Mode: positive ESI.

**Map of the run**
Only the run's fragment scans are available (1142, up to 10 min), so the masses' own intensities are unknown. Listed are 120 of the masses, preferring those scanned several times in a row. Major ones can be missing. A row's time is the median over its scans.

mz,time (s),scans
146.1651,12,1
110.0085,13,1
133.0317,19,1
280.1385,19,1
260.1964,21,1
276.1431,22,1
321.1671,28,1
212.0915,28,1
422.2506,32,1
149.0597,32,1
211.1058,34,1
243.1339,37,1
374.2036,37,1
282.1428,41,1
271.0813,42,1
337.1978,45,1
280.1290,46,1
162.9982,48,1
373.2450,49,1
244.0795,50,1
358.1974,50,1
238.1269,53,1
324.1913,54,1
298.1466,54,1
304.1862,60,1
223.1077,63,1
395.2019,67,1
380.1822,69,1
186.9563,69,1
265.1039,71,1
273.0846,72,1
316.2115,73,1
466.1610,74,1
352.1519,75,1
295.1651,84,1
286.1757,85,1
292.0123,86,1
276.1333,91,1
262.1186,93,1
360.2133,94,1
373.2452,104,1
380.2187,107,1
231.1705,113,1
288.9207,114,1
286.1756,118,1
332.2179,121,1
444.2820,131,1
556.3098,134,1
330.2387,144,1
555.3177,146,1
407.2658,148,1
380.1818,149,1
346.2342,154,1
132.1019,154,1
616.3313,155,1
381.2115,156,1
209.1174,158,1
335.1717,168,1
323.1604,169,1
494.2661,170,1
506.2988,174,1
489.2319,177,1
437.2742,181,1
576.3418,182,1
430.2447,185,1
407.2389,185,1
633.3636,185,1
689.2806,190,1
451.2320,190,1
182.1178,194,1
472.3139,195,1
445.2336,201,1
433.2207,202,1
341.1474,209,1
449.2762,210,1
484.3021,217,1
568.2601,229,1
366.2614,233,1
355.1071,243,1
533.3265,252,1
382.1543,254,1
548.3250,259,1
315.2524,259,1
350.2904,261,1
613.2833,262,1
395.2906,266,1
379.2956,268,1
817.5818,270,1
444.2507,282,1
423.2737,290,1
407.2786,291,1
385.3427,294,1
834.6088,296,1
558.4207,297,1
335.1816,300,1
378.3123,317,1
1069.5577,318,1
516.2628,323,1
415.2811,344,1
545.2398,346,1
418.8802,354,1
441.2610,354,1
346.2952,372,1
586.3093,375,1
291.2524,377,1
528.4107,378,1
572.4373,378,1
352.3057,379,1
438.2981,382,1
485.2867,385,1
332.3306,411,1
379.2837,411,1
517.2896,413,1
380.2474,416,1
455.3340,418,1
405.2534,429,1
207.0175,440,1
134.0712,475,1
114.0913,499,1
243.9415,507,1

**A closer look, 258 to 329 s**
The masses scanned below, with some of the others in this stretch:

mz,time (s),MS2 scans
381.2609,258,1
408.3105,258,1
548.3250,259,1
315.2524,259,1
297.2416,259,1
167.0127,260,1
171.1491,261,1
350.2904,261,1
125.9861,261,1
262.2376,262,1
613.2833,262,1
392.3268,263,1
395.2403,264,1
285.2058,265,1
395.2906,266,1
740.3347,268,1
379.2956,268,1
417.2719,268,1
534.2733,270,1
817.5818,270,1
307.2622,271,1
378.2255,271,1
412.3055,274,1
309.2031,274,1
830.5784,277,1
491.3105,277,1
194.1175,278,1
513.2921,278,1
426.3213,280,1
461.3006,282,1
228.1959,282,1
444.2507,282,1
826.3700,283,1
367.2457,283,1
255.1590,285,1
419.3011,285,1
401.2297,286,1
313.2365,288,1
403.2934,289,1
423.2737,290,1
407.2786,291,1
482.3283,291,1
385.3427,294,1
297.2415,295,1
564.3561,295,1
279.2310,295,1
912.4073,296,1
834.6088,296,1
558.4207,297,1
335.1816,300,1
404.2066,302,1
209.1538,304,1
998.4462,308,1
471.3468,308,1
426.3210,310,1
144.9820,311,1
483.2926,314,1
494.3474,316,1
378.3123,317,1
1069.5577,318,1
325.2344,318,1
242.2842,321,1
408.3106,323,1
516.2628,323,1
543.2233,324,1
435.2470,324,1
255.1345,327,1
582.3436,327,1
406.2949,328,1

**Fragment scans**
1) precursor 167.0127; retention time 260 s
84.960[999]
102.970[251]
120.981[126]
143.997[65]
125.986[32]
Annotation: Likely inorganic or metal-containing ion.

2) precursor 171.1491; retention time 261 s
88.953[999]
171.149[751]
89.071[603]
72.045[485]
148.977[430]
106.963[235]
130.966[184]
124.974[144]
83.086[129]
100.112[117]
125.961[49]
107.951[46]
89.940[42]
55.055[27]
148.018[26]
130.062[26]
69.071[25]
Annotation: Likely formula C9H18N2O ([M+H]+, ion C9H19N2O+).

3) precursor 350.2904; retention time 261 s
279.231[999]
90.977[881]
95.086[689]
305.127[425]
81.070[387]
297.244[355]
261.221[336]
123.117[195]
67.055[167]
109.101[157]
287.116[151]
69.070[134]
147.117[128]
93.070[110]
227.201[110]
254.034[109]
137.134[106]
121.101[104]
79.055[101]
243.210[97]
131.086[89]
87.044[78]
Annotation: Likely formula C18H36O5 ([M+NH4]+, ion C18H40NO5+). Likely class: Fatty Acyls.
Ranked candidates for C18H36O5 [M+NH4]+:
- Isophloionolic acid, O=C(O)CCCCCCCC(O)C(O)CCCCCCCCO: 0.18
- other: 0.82
Peaks:
- m/z 67.055 C5H7+
- m/z 69.070 C5H9+
- m/z 79.055 C6H7+
- m/z 81.070 C6H9+
- m/z 87.044 C4H7O2+
- m/z 93.070 C7H9+
- m/z 95.086 C7H11+
- m/z 109.101 C8H13+
- m/z 121.101 C9H13+
- m/z 123.117 C9H15+
- m/z 131.086 C10H11+
- m/z 147.117 C11H15+
- m/z 261.221 C18H29O+
- m/z 279.231 C18H31O2+
- m/z 297.244 C18H33O3+ (2 H2O + NH3 lost)

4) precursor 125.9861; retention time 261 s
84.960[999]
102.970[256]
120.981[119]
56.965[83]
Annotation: Probably not a sample metabolite as such: calcium adduct ion, CaC3H4NO2+.

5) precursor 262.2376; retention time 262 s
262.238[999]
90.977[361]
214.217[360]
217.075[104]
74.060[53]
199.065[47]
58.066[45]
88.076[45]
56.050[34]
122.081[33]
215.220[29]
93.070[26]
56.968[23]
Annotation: Ion formula C14H32NO3+; adduct and structure open.

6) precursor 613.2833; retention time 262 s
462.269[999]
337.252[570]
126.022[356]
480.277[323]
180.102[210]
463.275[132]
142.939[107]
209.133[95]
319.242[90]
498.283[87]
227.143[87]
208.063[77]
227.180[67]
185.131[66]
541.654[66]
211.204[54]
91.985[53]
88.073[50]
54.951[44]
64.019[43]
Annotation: Tentatively 3-Sulfocholyltaurine, CC(CCC(=O)NCCS(=O)(=O)O)C1CCC2C3C(O)CC4CC(OS(=O)(=O)O)CCC4(C)C3CC(O)C12C or a related isomer (C26H45NO10S2, [M+NH4]+).
Ranked candidates for C26H45NO10S2 [M+NH4]+:
- 3-Sulfocholyltaurine, CC(CCC(=O)NCCS(=O)(=O)O)C1CCC2C3C(O)CC4CC(OS(=O)(=O)O)CCC4(C)C3CC(O)C12C: 0.28
- CC(CCC(=O)NCCS(=O)(=O)O)C1CCC2C3C(OS(=O)(=O)O)CC4CC(O)CCC4(C)C3CC(O)C12C: 0.14
- CC(CCC(=O)NCCS(=O)(=O)O)C1CCC2C3C(O)CC4CC(O)CCC4(C)C3CC(OS(=O)(=O)O)C12C (in silico): 0.03
- other: 0.55
Peaks:
- m/z 64.019 C4H2N+
- m/z 126.022 C2H8NO3S+
- m/z 180.102 C10H14NO2+
- m/z 208.063 C7H14NO4S+
- m/z 227.143 C16H19O+
- m/z 227.180 C17H23+

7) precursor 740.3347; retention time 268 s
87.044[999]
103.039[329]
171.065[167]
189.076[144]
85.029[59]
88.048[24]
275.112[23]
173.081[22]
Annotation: Ranked ion formulas (unconfirmed): C32H54NO18+ 0.77. Top candidate: [M+NH4]+ of C32H50O18. If C32H54NO18+: assigned ions: 189.076 C8H13O5+, 171.065 C8H11O4+, 103.039 C4H7O3+, 87.044 C4H7O2+, 85.029 C4H5O2+.

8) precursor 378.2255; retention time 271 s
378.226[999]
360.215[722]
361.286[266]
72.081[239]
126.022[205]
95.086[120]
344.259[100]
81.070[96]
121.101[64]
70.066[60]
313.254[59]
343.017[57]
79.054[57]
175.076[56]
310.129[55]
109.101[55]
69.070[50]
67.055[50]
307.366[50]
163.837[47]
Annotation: Best ion formula, uncertain: C19H33NNaO5+.
Peaks:
- m/z 67.055 C5H7+
- m/z 69.070 C5H9+
- m/z 70.066 C4H8N+
- m/z 72.081 C4H10N+
- m/z 79.054 C6H7+
- m/z 81.070 C6H9+
- m/z 95.086 C7H11+
- m/z 109.101 C8H13+
- m/z 121.101 C9H13+
- m/z 175.076 C11H11O2+
- m/z 360.215 C19H31NNaO4+ (H2O lost)
- m/z 378.226 C19H33NNaO5+ (precursor)

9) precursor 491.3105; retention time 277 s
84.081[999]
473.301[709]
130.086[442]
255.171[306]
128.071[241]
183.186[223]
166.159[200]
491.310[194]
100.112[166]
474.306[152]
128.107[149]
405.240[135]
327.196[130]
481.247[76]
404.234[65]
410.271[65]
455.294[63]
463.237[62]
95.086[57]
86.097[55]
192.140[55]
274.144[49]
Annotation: Best ion formula, uncertain: C27H43N2O6+.
Peaks:
- m/z 84.081 C5H10N+
- m/z 86.097 C5H12N+
- m/z 95.086 C7H11+
- m/z 100.112 C6H14N+
- m/z 128.071 C6H10NO2+
- m/z 128.107 C7H14NO+
- m/z 130.086 C6H12NO2+
- m/z 166.159 C11H20N+
- m/z 183.186 C11H23N2+
- m/z 192.140 C12H18NO+
- m/z 255.171 C13H23N2O3+
- m/z 274.144 C16H20NO3+
- m/z 327.196 C21H27O3+
- m/z 405.240 C22H33N2O5+ (C5H10O lost)
- m/z 410.271 C26H36NO3+
- m/z 473.301 C27H41N2O5+ (H2O lost)
- m/z 491.310 C27H43N2O6+ (precursor)

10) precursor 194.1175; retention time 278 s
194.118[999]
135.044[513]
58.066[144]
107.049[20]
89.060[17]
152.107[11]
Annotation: Tentatively (4-carboxyphenyl)methyl-trimethylazanium, C[N+](C)(C)Cc1ccc(C(=O)O)cc1 (C11H16NO2, [M]+).
Ranked candidates for C11H16NO2 [M]+:
- (4-carboxyphenyl)methyl-trimethylazanium, C[N+](C)(C)Cc1ccc(C(=O)O)cc1: 0.58
- (3-carboxyphenyl)methyl-trimethylazanium, C[N+](C)(C)Cc1cccc(C(=O)O)c1: 0.06
- other: 0.36
Peaks:
- m/z 58.066 C3H8N+
- m/z 135.044 C8H7O2+ (C3H9N lost)
- m/z 194.118 C11H16NO2+ (precursor)

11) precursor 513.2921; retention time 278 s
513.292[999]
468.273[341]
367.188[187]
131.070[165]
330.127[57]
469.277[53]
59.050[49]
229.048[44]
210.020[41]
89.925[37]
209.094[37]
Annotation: Best ion formula, uncertain: C27H42N2NaO6+. This ion alone may not settle the call.
Peaks:
- m/z 59.050 C3H7O+
- m/z 131.070 C6H11O3+
- m/z 209.094 C13H14NaO+
- m/z 229.048 C11H10NaO4+
- m/z 468.273 C26H39NNaO5+ (CH3NO lost)
- m/z 513.292 C27H42N2NaO6+ (precursor)

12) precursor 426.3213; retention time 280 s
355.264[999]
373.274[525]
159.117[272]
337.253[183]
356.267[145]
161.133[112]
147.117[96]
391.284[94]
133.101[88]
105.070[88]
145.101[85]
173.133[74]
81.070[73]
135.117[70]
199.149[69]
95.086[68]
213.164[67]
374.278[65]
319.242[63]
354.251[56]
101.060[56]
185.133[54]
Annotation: Likely Muricholic acid, CC(CCC(=O)O)C1CCC2C3C(O)C(O)C4CC(O)CCC4(C)C3CCC12C (C24H40O5, [M+NH4]+).
Ranked candidates for C24H40O5 [M+NH4]+:
- Muricholic acid, CC(CCC(=O)O)C1CCC2C3C(O)C(O)C4CC(O)CCC4(C)C3CCC12C: 0.73
- CC(CCC(=O)O)C1CCC2C3C(O)CC4CC(O)CCC4(C)C3C(O)CC12C: 0.05
- other: 0.22
Peaks:
- m/z 81.070 C6H9+
- m/z 95.086 C7H11+
- m/z 101.060 C5H9O2+ (*C(C)CCC(=O)O)
- m/z 105.070 C8H9+
- m/z 133.101 C10H13+
- m/z 135.117 C10H15+
- m/z 145.101 C11H13+
- m/z 147.117 C11H15+
- m/z 159.117 C12H15+
- m/z 161.133 C12H17+
- m/z 173.133 C13H17+
- m/z 185.133 C14H17+
- m/z 199.149 C15H19+
- m/z 213.164 C16H21+
- m/z 337.253 C24H33O+
- m/z 355.264 C24H35O2+
- m/z 373.274 C24H37O3+ (2 H2O + NH3 lost)
- m/z 391.284 C24H39O4+ (H2O + NH3 lost)

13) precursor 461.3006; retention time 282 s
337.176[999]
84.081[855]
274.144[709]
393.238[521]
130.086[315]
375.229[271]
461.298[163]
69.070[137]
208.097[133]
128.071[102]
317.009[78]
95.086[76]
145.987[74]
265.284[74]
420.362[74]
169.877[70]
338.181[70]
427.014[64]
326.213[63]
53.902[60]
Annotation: Likely formula C26H40N2O5 ([M+H]+, ion C26H41N2O5+).
Peaks:
- m/z 69.070 C5H9+
- m/z 84.081 C5H10N+
- m/z 95.086 C7H11+
- m/z 128.071 C6H10NO2+
- m/z 130.086 C6H12NO2+
- m/z 208.097 C11H14NO3+
- m/z 274.144 C16H20NO3+
- m/z 326.213 C21H28NO2+
- m/z 337.176 C17H25N2O5+
- m/z 375.229 C21H31N2O4+ (C5H10O lost)
- m/z 393.238 C21H33N2O5+ (C5H8 lost)
- m/z 461.298 C26H41N2O5+ (precursor)

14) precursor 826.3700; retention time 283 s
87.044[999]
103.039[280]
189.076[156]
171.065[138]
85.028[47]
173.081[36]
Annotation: By mass alone: 103.039 C4H7O3+, 87.044 C4H7O2+.

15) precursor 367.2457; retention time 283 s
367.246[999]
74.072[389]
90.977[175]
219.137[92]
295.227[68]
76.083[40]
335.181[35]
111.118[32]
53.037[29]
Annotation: Best ion formula, uncertain: C19H36NaO5+. A better scan would help confirm this.

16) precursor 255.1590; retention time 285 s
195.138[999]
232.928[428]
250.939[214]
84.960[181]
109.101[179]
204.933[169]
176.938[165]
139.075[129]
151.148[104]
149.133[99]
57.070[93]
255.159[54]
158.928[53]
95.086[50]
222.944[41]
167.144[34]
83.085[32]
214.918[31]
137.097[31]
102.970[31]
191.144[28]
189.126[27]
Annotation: Likely formula C14H22O4 ([M+H]+, ion C14H23O4+).
Peaks:
- m/z 57.070 C4H9+
- m/z 95.086 C7H11+
- m/z 109.101 C8H13+
- m/z 139.075 C8H11O2+
- m/z 149.133 C11H17+
- m/z 151.148 C11H19+
- m/z 195.138 C12H19O2+ (C2H4O2 lost)
- m/z 255.159 C14H23O4+ (precursor)

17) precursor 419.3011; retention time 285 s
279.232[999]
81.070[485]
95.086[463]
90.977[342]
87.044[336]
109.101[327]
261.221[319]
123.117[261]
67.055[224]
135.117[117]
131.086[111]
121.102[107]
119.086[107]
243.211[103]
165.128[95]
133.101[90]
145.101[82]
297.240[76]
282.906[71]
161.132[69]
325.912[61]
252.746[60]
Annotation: By mass alone: 165.128 C11H17O+, 161.132 C12H17+, 145.101 C11H13+, 135.117 C10H15+, 133.101 C10H13+, 131.086 C10H11+, 123.117 C9H15+, 121.102 C9H13+, 119.086 C9H11+, 109.101 C8H13+, 95.086 C7H11+, 87.044 C4H7O2+, 81.070 C6H9+, 67.055 C5H7+. Ranked ion formulas (unconfirmed): C23H39N4O3+ 0.27.

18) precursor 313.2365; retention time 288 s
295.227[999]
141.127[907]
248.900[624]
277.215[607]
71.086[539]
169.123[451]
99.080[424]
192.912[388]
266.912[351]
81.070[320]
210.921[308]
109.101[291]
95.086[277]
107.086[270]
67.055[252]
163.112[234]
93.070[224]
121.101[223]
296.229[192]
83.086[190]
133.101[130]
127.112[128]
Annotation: Best ion formula, uncertain: C18H33O4+.
Ranked candidates for C18H32O4 [M+H]+:
- CCCCCC(=O)CCCC(=O)CCCCCCCC(=O)O (in silico): 0.09
- other: 0.91
Peaks:
- m/z 67.055 C5H7+
- m/z 71.086 C5H11+
- m/z 81.070 C6H9+
- m/z 83.086 C6H11+
- m/z 93.070 C7H9+
- m/z 95.086 C7H11+
- m/z 99.080 C6H11O+
- m/z 107.086 C8H11+
- m/z 109.101 C8H13+
- m/z 121.101 C9H13+
- m/z 127.112 C8H15O+
- m/z 133.101 C10H13+
- m/z 141.127 C9H17O+
- m/z 163.112 C11H15O+
- m/z 169.123 C10H17O2+
- m/z 277.215 C18H29O2+ (2 H2O lost)
- m/z 295.227 C18H31O3+ (H2O lost)

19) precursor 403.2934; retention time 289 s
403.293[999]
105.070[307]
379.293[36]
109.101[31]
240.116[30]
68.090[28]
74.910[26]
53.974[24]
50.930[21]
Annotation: Likely formula C22H40N2O3 ([M+Na]+, ion C22H40N2NaO3+). This ion alone may not settle the call.
Peaks:
- m/z 105.070 C8H9+
- m/z 109.101 C8H13+
- m/z 403.293 C22H40N2NaO3+ (precursor)

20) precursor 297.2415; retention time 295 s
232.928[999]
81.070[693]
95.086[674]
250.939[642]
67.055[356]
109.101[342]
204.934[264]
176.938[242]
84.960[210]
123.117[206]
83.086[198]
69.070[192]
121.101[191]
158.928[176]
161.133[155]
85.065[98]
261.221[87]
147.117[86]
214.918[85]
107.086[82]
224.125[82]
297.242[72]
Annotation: Ion formula C18H33O3+; adduct and structure open.
Peaks:
- m/z 67.055 C5H7+
- m/z 69.070 C5H9+
- m/z 81.070 C6H9+
- m/z 83.086 C6H11+
- m/z 85.065 C5H9O+
- m/z 95.086 C7H11+
- m/z 107.086 C8H11+
- m/z 109.101 C8H13+
- m/z 121.101 C9H13+
- m/z 123.117 C9H15+
- m/z 147.117 C11H15+
- m/z 161.133 C12H17+
- m/z 261.221 C18H29O+ (2 H2O lost)
- m/z 297.242 C18H33O3+ (precursor)

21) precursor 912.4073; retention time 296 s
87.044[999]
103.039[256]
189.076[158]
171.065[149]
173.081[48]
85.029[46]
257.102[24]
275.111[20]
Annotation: By mass alone: 103.039 C4H7O3+, 87.044 C4H7O2+.

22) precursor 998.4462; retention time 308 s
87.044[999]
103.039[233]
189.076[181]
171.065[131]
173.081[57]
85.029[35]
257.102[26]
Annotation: By mass alone: 103.039 C4H7O3+, 87.044 C4H7O2+.

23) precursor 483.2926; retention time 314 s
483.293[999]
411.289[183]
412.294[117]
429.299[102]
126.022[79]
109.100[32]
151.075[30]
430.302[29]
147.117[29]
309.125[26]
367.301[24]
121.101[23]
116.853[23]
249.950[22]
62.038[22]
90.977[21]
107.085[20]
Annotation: By mass alone: 147.117 C11H15+, 121.101 C9H13+, 109.100 C8H13+.

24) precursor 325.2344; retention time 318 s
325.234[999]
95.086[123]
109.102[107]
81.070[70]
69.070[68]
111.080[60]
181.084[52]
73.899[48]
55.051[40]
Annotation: Best ion formula, uncertain: C17H34NaO4+. A better scan would help confirm this.
Peaks:
- m/z 69.070 C5H9+
- m/z 81.070 C6H9+
- m/z 95.086 C7H11+
- m/z 109.102 C8H13+
- m/z 111.080 C7H11O+
- m/z 181.084 C8H14NaO3+
- m/z 325.234 C17H34NaO4+ (precursor)

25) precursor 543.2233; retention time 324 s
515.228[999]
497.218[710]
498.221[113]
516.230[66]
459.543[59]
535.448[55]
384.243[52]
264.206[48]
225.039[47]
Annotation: Neutral losses: CO to 515.228, CH2O2 to 497.218.

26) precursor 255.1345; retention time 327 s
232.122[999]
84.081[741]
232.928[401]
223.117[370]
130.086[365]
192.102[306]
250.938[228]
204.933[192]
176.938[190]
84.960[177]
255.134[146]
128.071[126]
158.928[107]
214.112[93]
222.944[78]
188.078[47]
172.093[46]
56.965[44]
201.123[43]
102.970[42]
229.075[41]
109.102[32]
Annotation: Ion formula C12H19N2O4+; adduct and structure open. Some main peaks are unassigned, so the spectrum may be mixed.

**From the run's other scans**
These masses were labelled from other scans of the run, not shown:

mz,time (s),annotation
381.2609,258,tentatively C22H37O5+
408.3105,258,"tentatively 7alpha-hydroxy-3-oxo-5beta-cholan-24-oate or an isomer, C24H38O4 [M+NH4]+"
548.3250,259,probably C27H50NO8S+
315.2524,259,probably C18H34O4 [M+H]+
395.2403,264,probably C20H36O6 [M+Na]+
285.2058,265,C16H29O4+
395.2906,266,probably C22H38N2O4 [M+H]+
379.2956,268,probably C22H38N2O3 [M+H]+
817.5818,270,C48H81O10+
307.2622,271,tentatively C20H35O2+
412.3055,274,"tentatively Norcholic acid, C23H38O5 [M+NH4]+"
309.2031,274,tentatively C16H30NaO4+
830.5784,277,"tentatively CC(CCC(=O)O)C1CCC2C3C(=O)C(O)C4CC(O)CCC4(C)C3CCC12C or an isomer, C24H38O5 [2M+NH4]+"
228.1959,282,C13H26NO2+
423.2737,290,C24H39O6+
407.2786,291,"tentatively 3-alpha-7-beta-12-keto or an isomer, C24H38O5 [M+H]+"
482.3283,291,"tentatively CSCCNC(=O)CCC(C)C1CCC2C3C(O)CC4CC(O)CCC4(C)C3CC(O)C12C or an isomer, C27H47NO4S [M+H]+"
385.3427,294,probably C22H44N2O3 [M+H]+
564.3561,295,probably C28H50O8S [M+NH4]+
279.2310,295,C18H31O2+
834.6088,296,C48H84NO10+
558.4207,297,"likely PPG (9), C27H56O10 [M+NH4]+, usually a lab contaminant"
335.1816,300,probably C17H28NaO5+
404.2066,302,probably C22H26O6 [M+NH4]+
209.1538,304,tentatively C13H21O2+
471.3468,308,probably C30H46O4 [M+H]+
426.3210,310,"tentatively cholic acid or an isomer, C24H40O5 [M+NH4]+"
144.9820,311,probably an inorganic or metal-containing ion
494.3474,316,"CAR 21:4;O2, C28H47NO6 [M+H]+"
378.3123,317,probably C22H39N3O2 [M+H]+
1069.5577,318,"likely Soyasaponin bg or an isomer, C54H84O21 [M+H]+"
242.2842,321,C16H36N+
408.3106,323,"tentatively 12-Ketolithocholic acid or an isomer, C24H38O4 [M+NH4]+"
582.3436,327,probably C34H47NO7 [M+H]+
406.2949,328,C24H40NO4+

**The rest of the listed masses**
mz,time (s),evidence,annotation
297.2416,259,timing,probably [M+H-2H2O]+ of the molecule that gives 350.2904 (C18H36O5)
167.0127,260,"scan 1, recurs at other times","probably an inorganic or metal-containing ion (perhaps background, or a peak's tail)"
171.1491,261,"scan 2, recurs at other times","probably C9H18N2O [M+H]+ (perhaps background, or a peak's tail)"
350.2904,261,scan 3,probably C18H36O5 [M+NH4]+
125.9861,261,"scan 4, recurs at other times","probably a calcium adduct ion (perhaps background, or a peak's tail)"
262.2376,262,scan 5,probably C14H32NO3+
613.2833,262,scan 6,"tentatively 3-Sulfocholyltaurine or an isomer, C26H45NO10S2 [M+NH4]+"
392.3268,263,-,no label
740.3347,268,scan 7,no label
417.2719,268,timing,probably [M+Na]+ of the molecule that gives 395.2906 (C22H38N2O4)
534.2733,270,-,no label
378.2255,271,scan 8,tentatively C19H33NNaO5+
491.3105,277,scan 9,tentatively C27H43N2O6+
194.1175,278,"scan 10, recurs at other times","tentatively (4-carboxyphenyl)methyl-trimethylazanium, C11H16NO2 [M]+, usually a lab contaminant (perhaps background, or a peak's tail)"
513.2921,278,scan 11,tentatively C27H42N2NaO6+
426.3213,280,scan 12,"likely Muricholic acid, C24H40O5 [M+NH4]+"
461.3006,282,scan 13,probably C26H40N2O5 [M+H]+
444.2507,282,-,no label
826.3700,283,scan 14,no label
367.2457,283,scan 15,tentatively C19H36NaO5+
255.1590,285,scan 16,probably C14H22O4 [M+H]+
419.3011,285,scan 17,no label
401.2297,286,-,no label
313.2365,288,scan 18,tentatively C18H33O4+
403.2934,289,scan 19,probably C22H40N2O3 [M+Na]+
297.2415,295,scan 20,C18H33O3+
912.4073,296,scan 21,no label
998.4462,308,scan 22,no label
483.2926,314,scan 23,no label
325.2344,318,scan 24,tentatively C17H34NaO4+
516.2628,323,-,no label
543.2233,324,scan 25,no label
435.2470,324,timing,probably [M+2Na-H]+ of the molecule that gives 408.3106 (tentatively 12-Ketolithocholic acid or an isomer)
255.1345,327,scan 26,probably C12H19N2O4+ (the spectrum may be mixed)

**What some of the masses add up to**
- At 261 s, 2 masses probably come from one molecule, C18H36O5: 350.2904 [M+NH4]+ and 297.2416 [M+H-2H2O]+.
- At 266 s, 2 masses probably come from one molecule, C22H38N2O4: 395.2906 [M+H]+ and 417.2719 [M+Na]+.
- At 323 s, 2 masses probably come from one molecule, tentatively 12-Ketolithocholic acid or an isomer (C24H38O4): 408.3106 [M+NH4]+ and 435.2470 [M+2Na-H]+.